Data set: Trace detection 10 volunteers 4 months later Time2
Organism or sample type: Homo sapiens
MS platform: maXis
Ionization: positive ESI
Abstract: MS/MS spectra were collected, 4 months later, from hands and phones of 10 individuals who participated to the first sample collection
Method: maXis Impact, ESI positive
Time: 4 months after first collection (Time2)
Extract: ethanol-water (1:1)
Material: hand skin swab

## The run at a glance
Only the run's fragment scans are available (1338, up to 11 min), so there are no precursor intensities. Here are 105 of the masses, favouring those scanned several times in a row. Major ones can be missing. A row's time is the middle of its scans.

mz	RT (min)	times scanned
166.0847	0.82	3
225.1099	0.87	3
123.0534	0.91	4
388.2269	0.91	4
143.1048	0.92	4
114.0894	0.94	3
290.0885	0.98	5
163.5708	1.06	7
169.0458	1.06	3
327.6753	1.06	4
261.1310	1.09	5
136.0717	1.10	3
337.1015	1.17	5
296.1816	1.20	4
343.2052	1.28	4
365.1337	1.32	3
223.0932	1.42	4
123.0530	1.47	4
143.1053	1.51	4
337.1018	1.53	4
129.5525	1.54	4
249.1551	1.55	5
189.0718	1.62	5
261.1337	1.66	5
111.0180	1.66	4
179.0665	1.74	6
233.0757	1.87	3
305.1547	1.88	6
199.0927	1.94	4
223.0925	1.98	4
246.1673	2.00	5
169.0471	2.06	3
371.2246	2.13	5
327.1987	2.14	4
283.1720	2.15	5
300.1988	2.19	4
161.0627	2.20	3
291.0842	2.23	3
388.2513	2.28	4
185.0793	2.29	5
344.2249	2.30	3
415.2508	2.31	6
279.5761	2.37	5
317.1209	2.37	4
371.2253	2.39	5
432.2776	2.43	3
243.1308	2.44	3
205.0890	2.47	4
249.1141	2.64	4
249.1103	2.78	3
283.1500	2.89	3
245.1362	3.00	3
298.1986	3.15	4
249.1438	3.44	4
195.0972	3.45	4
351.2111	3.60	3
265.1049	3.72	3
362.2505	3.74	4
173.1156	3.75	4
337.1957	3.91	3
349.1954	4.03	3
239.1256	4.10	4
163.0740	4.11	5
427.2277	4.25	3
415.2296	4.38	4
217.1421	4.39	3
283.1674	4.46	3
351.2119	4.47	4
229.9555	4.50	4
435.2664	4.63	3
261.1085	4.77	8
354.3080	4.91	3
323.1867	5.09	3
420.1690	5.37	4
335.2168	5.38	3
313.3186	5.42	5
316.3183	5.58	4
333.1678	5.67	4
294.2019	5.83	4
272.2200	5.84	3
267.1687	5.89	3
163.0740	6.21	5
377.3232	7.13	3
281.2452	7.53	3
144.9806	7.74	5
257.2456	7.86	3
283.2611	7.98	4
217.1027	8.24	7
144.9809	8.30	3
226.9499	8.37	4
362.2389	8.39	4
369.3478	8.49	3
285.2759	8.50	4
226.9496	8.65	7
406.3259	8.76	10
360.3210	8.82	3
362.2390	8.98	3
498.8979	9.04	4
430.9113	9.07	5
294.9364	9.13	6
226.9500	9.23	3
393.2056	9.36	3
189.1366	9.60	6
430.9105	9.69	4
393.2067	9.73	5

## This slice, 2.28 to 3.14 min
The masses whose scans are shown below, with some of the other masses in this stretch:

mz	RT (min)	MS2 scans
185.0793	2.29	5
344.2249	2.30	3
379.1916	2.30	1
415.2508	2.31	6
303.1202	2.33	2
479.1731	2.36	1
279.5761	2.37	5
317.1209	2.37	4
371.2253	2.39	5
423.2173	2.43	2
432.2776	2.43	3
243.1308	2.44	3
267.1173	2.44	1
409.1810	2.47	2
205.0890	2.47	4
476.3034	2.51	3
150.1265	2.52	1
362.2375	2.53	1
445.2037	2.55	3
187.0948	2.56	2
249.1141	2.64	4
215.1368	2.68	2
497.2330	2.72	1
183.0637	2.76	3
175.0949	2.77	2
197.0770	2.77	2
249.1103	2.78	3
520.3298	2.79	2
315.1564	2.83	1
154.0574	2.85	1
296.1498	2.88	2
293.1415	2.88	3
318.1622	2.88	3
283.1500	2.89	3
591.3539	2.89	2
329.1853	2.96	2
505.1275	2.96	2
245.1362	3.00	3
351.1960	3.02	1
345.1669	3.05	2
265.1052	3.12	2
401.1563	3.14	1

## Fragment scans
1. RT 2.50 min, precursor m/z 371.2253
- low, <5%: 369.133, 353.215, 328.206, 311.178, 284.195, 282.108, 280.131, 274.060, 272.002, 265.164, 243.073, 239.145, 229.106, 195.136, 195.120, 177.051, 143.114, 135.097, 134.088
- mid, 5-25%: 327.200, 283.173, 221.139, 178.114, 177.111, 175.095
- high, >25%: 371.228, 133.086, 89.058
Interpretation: Likely Octaethylene glycol, OCCOCCOCCOCCOCCOCCOCCOCCO (C16H34O9, [M+H]+).
Peak assignments:
m/z 371.228 C16H35O9+ (precursor)
m/z 353.215 C16H33O8+
m/z 327.200 C14H31O8+
m/z 283.173 C12H27O7+
m/z 265.164 C12H25O6+
m/z 221.139 C10H21O5+
m/z 177.111 C8H17O4+
m/z 175.095 C8H15O4+
m/z 133.086 C6H13O3+
m/z 89.058 C4H9O2+
Ranked candidates for C16H34O9 [M+H]+:
Octaethylene glycol, OCCOCCOCCOCCOCCOCCOCCOCCO 0.84
other 0.16

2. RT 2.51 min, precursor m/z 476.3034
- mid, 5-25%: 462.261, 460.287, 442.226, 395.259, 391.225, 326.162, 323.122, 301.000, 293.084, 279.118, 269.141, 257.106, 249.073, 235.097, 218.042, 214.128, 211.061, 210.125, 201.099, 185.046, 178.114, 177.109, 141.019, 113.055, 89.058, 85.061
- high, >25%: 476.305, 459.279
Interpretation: Tentative composition C20H46NO11+. This scan alone may not settle the call.

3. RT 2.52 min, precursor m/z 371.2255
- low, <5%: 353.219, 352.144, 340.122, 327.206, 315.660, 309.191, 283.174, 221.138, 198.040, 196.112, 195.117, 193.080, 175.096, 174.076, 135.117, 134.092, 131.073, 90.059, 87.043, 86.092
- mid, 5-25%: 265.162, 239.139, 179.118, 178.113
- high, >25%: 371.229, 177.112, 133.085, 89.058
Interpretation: Likely Octaethylene glycol, OCCOCCOCCOCCOCCOCCOCCOCCO (C16H34O9, [M+H]+).
Peak assignments:
m/z 371.229 C16H35O9+ (precursor)
m/z 353.219 C16H33O8+
m/z 309.191 C14H29O7+
m/z 283.174 C12H27O7+
m/z 265.162 C12H25O6+
m/z 221.138 C10H21O5+
m/z 195.117 C15H15+
m/z 177.112 C8H17O4+
m/z 175.096 C8H15O4+
m/z 135.117 C10H15+
m/z 133.085 C6H13O3+
m/z 89.058 C4H9O2+
m/z 87.043 C4H7O2+
Ranked candidates for C16H34O9 [M+H]+:
Octaethylene glycol, OCCOCCOCCOCCOCCOCCOCCOCCO 0.81
other 0.19

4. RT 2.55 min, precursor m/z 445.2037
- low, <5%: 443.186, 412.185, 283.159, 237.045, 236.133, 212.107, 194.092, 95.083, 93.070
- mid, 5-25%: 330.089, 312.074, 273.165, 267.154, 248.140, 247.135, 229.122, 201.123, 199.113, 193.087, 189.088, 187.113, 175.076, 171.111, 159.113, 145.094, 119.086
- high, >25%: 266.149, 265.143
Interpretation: [M+H]+ of C21H32O10; a weak lead is dihydrophaseic acid 4-O-glucoside, CC(C=CC1(O)C2(C)COC1(C)CC(OC1OC(CO)C(O)C(O)C1O)C2)=CC(=O)O or something close to it.
Peak assignments:
m/z 265.143 C15H21O4+
m/z 247.135 C15H19O3+
m/z 229.122 C15H17O2+
m/z 199.113 C14H15O+
m/z 193.087 C11H13O3+
m/z 187.113 C13H15O+
m/z 175.076 C11H11O2+
m/z 119.086 C9H11+
m/z 95.083 C7H11+
m/z 93.070 C7H9+

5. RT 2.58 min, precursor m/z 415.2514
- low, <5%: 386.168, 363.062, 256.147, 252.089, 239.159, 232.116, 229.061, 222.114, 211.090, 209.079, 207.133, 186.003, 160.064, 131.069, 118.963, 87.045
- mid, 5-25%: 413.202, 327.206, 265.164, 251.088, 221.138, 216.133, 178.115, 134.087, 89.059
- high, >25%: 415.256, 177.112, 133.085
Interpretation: Likely Nonaethylene glycol, OCCOCCOCCOCCOCCOCCOCCOCCOCCO (C18H38O10, [M+H]+).
Peak assignments:
m/z 415.256 C18H39O10+ (precursor)
m/z 265.164 C12H25O6+
m/z 221.138 C10H21O5+
m/z 209.079 C11H13O4+
m/z 177.112 C8H17O4+
m/z 133.085 C6H13O3+
m/z 131.069 C6H11O3+
m/z 89.059 C4H9O2+
m/z 87.045 C4H7O2+
Ranked candidates for C18H38O10 [M+H]+:
Nonaethylene glycol, OCCOCCOCCOCCOCCOCCOCCOCCOCCO 0.82
other 0.18

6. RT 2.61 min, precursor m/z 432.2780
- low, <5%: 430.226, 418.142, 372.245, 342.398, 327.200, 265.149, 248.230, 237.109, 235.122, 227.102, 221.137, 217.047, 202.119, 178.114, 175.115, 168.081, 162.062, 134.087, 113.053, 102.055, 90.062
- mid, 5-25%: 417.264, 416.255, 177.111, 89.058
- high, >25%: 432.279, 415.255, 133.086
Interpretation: Likely Nonaethylene glycol, OCCOCCOCCOCCOCCOCCOCCOCCOCCO (C18H38O10, [M+NH4]+). Class: Organooxygen compounds.
Peak assignments:
m/z 432.279 C18H42NO10+ (precursor)
m/z 415.255 C18H39O10+
m/z 221.137 C10H21O5+
m/z 177.111 C8H17O4+
m/z 133.086 C6H13O3+
Ranked candidates for C18H38O10 [M+NH4]+:
Nonaethylene glycol, OCCOCCOCCOCCOCCOCCOCCOCCOCCO 0.84
other 0.16

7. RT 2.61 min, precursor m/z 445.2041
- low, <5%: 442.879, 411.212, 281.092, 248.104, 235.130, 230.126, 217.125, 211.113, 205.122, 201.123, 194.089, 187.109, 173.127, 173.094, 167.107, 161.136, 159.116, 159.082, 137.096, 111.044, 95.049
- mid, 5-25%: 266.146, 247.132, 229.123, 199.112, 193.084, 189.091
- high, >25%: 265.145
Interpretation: [M+H]+ of C21H32O10; a weak lead is dihydrophaseic acid 4-O-glucoside, CC(C=CC1(O)C2(C)COC1(C)CC(OC1OC(CO)C(O)C(O)C1O)C2)=CC(=O)O or something close to it.
Peak assignments:
m/z 265.145 C15H21O4+
m/z 247.132 C15H19O3+
m/z 229.123 C15H17O2+
m/z 199.112 C14H15O+
m/z 193.084 C11H13O3+
m/z 189.091 C12H13O2+
m/z 95.049 C6H7O+

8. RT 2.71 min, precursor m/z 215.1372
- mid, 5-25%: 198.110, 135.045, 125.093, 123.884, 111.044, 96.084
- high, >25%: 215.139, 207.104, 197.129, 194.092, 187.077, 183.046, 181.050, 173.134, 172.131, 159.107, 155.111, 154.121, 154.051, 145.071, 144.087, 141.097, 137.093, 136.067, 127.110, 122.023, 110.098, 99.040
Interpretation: Ion formula C10H19N2O3+; adduct and structure open. This scan alone may not settle the call. Some main peaks are unassigned, so the spectrum may be mixed.

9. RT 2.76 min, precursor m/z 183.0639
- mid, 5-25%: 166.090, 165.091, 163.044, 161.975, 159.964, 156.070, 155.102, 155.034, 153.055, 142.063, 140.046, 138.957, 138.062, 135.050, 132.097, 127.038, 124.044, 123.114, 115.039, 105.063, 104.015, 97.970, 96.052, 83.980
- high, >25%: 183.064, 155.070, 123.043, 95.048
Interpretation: Ion formula C9H11O4+; adduct and structure open.
Peak assignments:
m/z 183.064 C9H11O4+ (precursor)
m/z 155.070 C8H11O3+
m/z 155.034 C7H7O4+
m/z 153.055 C8H9O3+
m/z 127.038 C6H7O3+
m/z 123.043 C7H7O2+
m/z 115.039 C5H7O3+
m/z 95.048 C6H7O+
Ranked candidates for C9H10O4 [M+H]+:
Syringaldehyde, COc1cc(C=O)cc(OC)c1O 0.35
CC(=O)OC1=CC2OC(C1)C1OC21 0.06
2-hydroxy-3,4-dimethoxybenzaldehyde, COc1ccc(C=O)c(O)c1OC 0.03
other 0.56

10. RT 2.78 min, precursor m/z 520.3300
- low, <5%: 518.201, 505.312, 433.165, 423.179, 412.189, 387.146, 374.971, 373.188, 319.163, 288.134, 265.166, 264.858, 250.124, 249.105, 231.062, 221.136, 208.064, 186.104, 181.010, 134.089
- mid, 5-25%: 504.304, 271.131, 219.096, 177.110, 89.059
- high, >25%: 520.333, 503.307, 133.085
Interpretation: Ion formula C22H50NO12+; adduct and structure open. Class: Organooxygen compounds.
Peak assignments:
m/z 520.333 C22H50NO12+ (precursor)
m/z 504.304 C21H46NO12+
m/z 503.307 C22H47O12+
m/z 271.131 C17H19O3+
m/z 265.166 C12H25O6+
m/z 250.124 C17H16NO+
m/z 221.136 C10H21O5+
m/z 133.085 C6H13O3+
m/z 89.059 C4H9O2+

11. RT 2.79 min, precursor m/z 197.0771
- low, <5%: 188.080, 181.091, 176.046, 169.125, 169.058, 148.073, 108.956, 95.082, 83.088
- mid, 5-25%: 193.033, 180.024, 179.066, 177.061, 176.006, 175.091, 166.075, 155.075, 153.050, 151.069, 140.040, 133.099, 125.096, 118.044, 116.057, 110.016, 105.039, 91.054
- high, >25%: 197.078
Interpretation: Ion formula C8H14NaO4+; adduct and structure open. Another ion of the same compound would help confirm this.

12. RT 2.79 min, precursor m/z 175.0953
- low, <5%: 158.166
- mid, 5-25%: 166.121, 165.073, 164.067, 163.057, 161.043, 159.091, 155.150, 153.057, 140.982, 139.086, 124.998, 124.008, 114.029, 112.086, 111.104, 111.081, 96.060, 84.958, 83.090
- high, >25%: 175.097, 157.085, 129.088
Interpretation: Ion formula C8H15O4+; adduct and structure open. This scan alone may not settle the call.

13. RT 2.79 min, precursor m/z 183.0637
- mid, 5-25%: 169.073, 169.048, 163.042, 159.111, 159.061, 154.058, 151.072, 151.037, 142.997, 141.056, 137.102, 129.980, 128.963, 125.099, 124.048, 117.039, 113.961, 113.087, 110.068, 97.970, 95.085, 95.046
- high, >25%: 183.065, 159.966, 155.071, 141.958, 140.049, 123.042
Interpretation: Tentative composition C9H11O4+. Some main peaks are unassigned, so the spectrum may be mixed.

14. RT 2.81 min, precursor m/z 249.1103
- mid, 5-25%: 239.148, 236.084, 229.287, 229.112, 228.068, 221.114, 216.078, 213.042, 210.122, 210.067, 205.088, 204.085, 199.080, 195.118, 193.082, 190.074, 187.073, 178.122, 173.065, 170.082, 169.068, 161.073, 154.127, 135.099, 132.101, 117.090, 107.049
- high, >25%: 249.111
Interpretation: Tentative composition C14H17O4+. This scan alone may not settle the call. Some main peaks are unassigned, so the spectrum may be mixed.

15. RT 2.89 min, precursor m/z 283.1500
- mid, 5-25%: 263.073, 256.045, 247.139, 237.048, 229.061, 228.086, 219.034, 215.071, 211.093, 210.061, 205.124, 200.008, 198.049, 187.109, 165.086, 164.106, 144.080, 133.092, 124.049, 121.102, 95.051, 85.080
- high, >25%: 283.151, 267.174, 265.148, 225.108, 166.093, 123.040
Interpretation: Tentative composition C15H23O5+. This scan alone may not settle the call. Some main peaks are unassigned, so the spectrum may be mixed.

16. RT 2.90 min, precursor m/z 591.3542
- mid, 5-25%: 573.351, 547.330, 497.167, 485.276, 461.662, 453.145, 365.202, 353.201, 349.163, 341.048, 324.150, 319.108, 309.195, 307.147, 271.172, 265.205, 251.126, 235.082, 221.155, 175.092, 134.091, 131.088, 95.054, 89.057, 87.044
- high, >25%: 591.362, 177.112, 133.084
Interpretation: Likely HO-PEG13-OH, OCCOCCOCCOCCOCCOCCOCCOCCOCCOCCOCCOCCOCCO (C26H54O14, [M+H]+).

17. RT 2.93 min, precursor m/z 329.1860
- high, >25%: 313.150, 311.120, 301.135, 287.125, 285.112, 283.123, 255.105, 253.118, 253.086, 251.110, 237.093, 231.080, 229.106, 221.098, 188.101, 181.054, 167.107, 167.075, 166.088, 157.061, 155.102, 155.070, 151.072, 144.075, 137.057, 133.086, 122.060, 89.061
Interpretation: Tentative composition C19H25N2O3+. Some main peaks are unassigned, so the spectrum may be mixed.

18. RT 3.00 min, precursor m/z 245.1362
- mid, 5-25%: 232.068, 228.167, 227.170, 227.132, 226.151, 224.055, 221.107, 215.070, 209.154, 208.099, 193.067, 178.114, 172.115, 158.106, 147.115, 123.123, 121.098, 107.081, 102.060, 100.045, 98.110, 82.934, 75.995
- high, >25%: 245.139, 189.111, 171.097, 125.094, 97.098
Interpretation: Tentative composition C12H21O5+. This scan alone may not settle the call. Some main peaks are unassigned, so the spectrum may be mixed.

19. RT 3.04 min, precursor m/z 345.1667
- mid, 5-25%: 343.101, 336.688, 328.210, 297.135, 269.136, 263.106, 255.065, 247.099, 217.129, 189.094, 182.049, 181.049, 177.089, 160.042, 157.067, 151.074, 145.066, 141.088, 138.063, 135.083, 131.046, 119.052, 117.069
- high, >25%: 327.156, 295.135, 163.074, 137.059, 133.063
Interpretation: Ion formula C20H25O5+; adduct and structure open.
Peak assignments:
m/z 327.156 C20H23O4+
m/z 295.135 C19H19O3+
m/z 269.136 C14H21O5+
m/z 263.106 C18H15O2+
m/z 181.049 C9H9O4+
m/z 177.089 C11H13O2+
m/z 163.074 C10H11O2+
m/z 151.074 C9H11O2+
m/z 145.066 C10H9O+
m/z 137.059 C8H9O2+
m/z 133.063 C9H9O+
m/z 117.069 C9H9+

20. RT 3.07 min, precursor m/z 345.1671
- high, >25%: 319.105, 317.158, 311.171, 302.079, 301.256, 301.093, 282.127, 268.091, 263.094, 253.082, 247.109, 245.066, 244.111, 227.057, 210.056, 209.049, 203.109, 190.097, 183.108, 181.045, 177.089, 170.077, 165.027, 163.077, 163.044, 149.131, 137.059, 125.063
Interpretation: Tentative composition C20H25O5+. This scan alone may not settle the call. Some main peaks are unassigned, so the spectrum may be mixed.

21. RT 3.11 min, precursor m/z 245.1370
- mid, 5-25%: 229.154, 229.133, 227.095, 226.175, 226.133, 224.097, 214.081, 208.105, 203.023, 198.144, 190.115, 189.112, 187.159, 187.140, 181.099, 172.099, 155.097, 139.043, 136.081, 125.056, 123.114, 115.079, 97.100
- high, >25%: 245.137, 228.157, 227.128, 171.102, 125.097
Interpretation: Tentative composition C12H21O5+. This scan alone may not settle the call.

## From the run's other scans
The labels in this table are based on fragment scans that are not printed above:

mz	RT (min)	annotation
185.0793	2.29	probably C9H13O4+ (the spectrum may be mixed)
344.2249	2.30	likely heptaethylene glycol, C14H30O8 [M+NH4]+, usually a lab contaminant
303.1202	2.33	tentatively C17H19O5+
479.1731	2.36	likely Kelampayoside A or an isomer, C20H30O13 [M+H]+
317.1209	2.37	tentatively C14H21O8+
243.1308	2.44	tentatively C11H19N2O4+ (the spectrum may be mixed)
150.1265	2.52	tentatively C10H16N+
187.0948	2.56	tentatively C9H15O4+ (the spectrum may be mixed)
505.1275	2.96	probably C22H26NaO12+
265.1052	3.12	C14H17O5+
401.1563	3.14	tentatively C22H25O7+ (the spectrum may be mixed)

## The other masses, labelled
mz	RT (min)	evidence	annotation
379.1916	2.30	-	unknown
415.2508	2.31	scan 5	likely Nonaethylene glycol, C18H38O10 [M+H]+, usually a lab contaminant
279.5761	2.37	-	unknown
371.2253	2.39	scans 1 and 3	likely Octaethylene glycol, C16H34O9 [M+H]+, usually a lab contaminant
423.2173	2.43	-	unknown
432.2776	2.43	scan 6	likely Nonaethylene glycol, C18H38O10 [M+NH4]+, usually a lab contaminant
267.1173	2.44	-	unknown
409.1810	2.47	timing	probably [M+K]+ of the molecule that gives 371.2253 (likely Octaethylene glycol), usually a lab contaminant
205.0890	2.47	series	likely an ethoxylated polymer, in a series with steps of C2H4O
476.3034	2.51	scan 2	tentatively C20H46NO11+, in a PEG-type series, so probably a contaminant
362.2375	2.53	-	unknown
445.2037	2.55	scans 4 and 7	tentatively dihydrophaseic acid 4-O-glucoside or an isomer, C21H32O10 [M+H]+
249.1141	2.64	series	likely an ethoxylated polymer, in a series with steps of C2H4O
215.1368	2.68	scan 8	probably C10H19N2O3+ (the spectrum may be mixed)
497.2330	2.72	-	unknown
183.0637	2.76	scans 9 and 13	C9H11O4+
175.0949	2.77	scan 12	probably C8H15O4+
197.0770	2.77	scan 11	probably C8H14NaO4+
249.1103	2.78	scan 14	tentatively C14H17O4+ (the spectrum may be mixed)
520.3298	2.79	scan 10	C22H50NO12+, in a PEG-type series, so probably a contaminant
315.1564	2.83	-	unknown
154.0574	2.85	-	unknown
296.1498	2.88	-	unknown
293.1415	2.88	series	likely an ethoxylated polymer, in a series with steps of C2H4O
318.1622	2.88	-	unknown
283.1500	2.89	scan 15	tentatively C15H23O5+ (the spectrum may be mixed)
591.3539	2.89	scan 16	likely HO-PEG13-OH, C26H54O14 [M+H]+, usually a lab contaminant
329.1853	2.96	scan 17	tentatively C19H25N2O3+ (the spectrum may be mixed)
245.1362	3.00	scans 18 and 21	tentatively C12H21O5+ (the spectrum may be mixed)
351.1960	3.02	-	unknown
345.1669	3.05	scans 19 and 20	C20H25O5+

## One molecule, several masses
- At 2.39 min, 2 masses probably come from one molecule, likely Octaethylene glycol (C16H34O9), usually a lab contaminant: 371.2253 [M+H]+ and 409.1810 [M+K]+.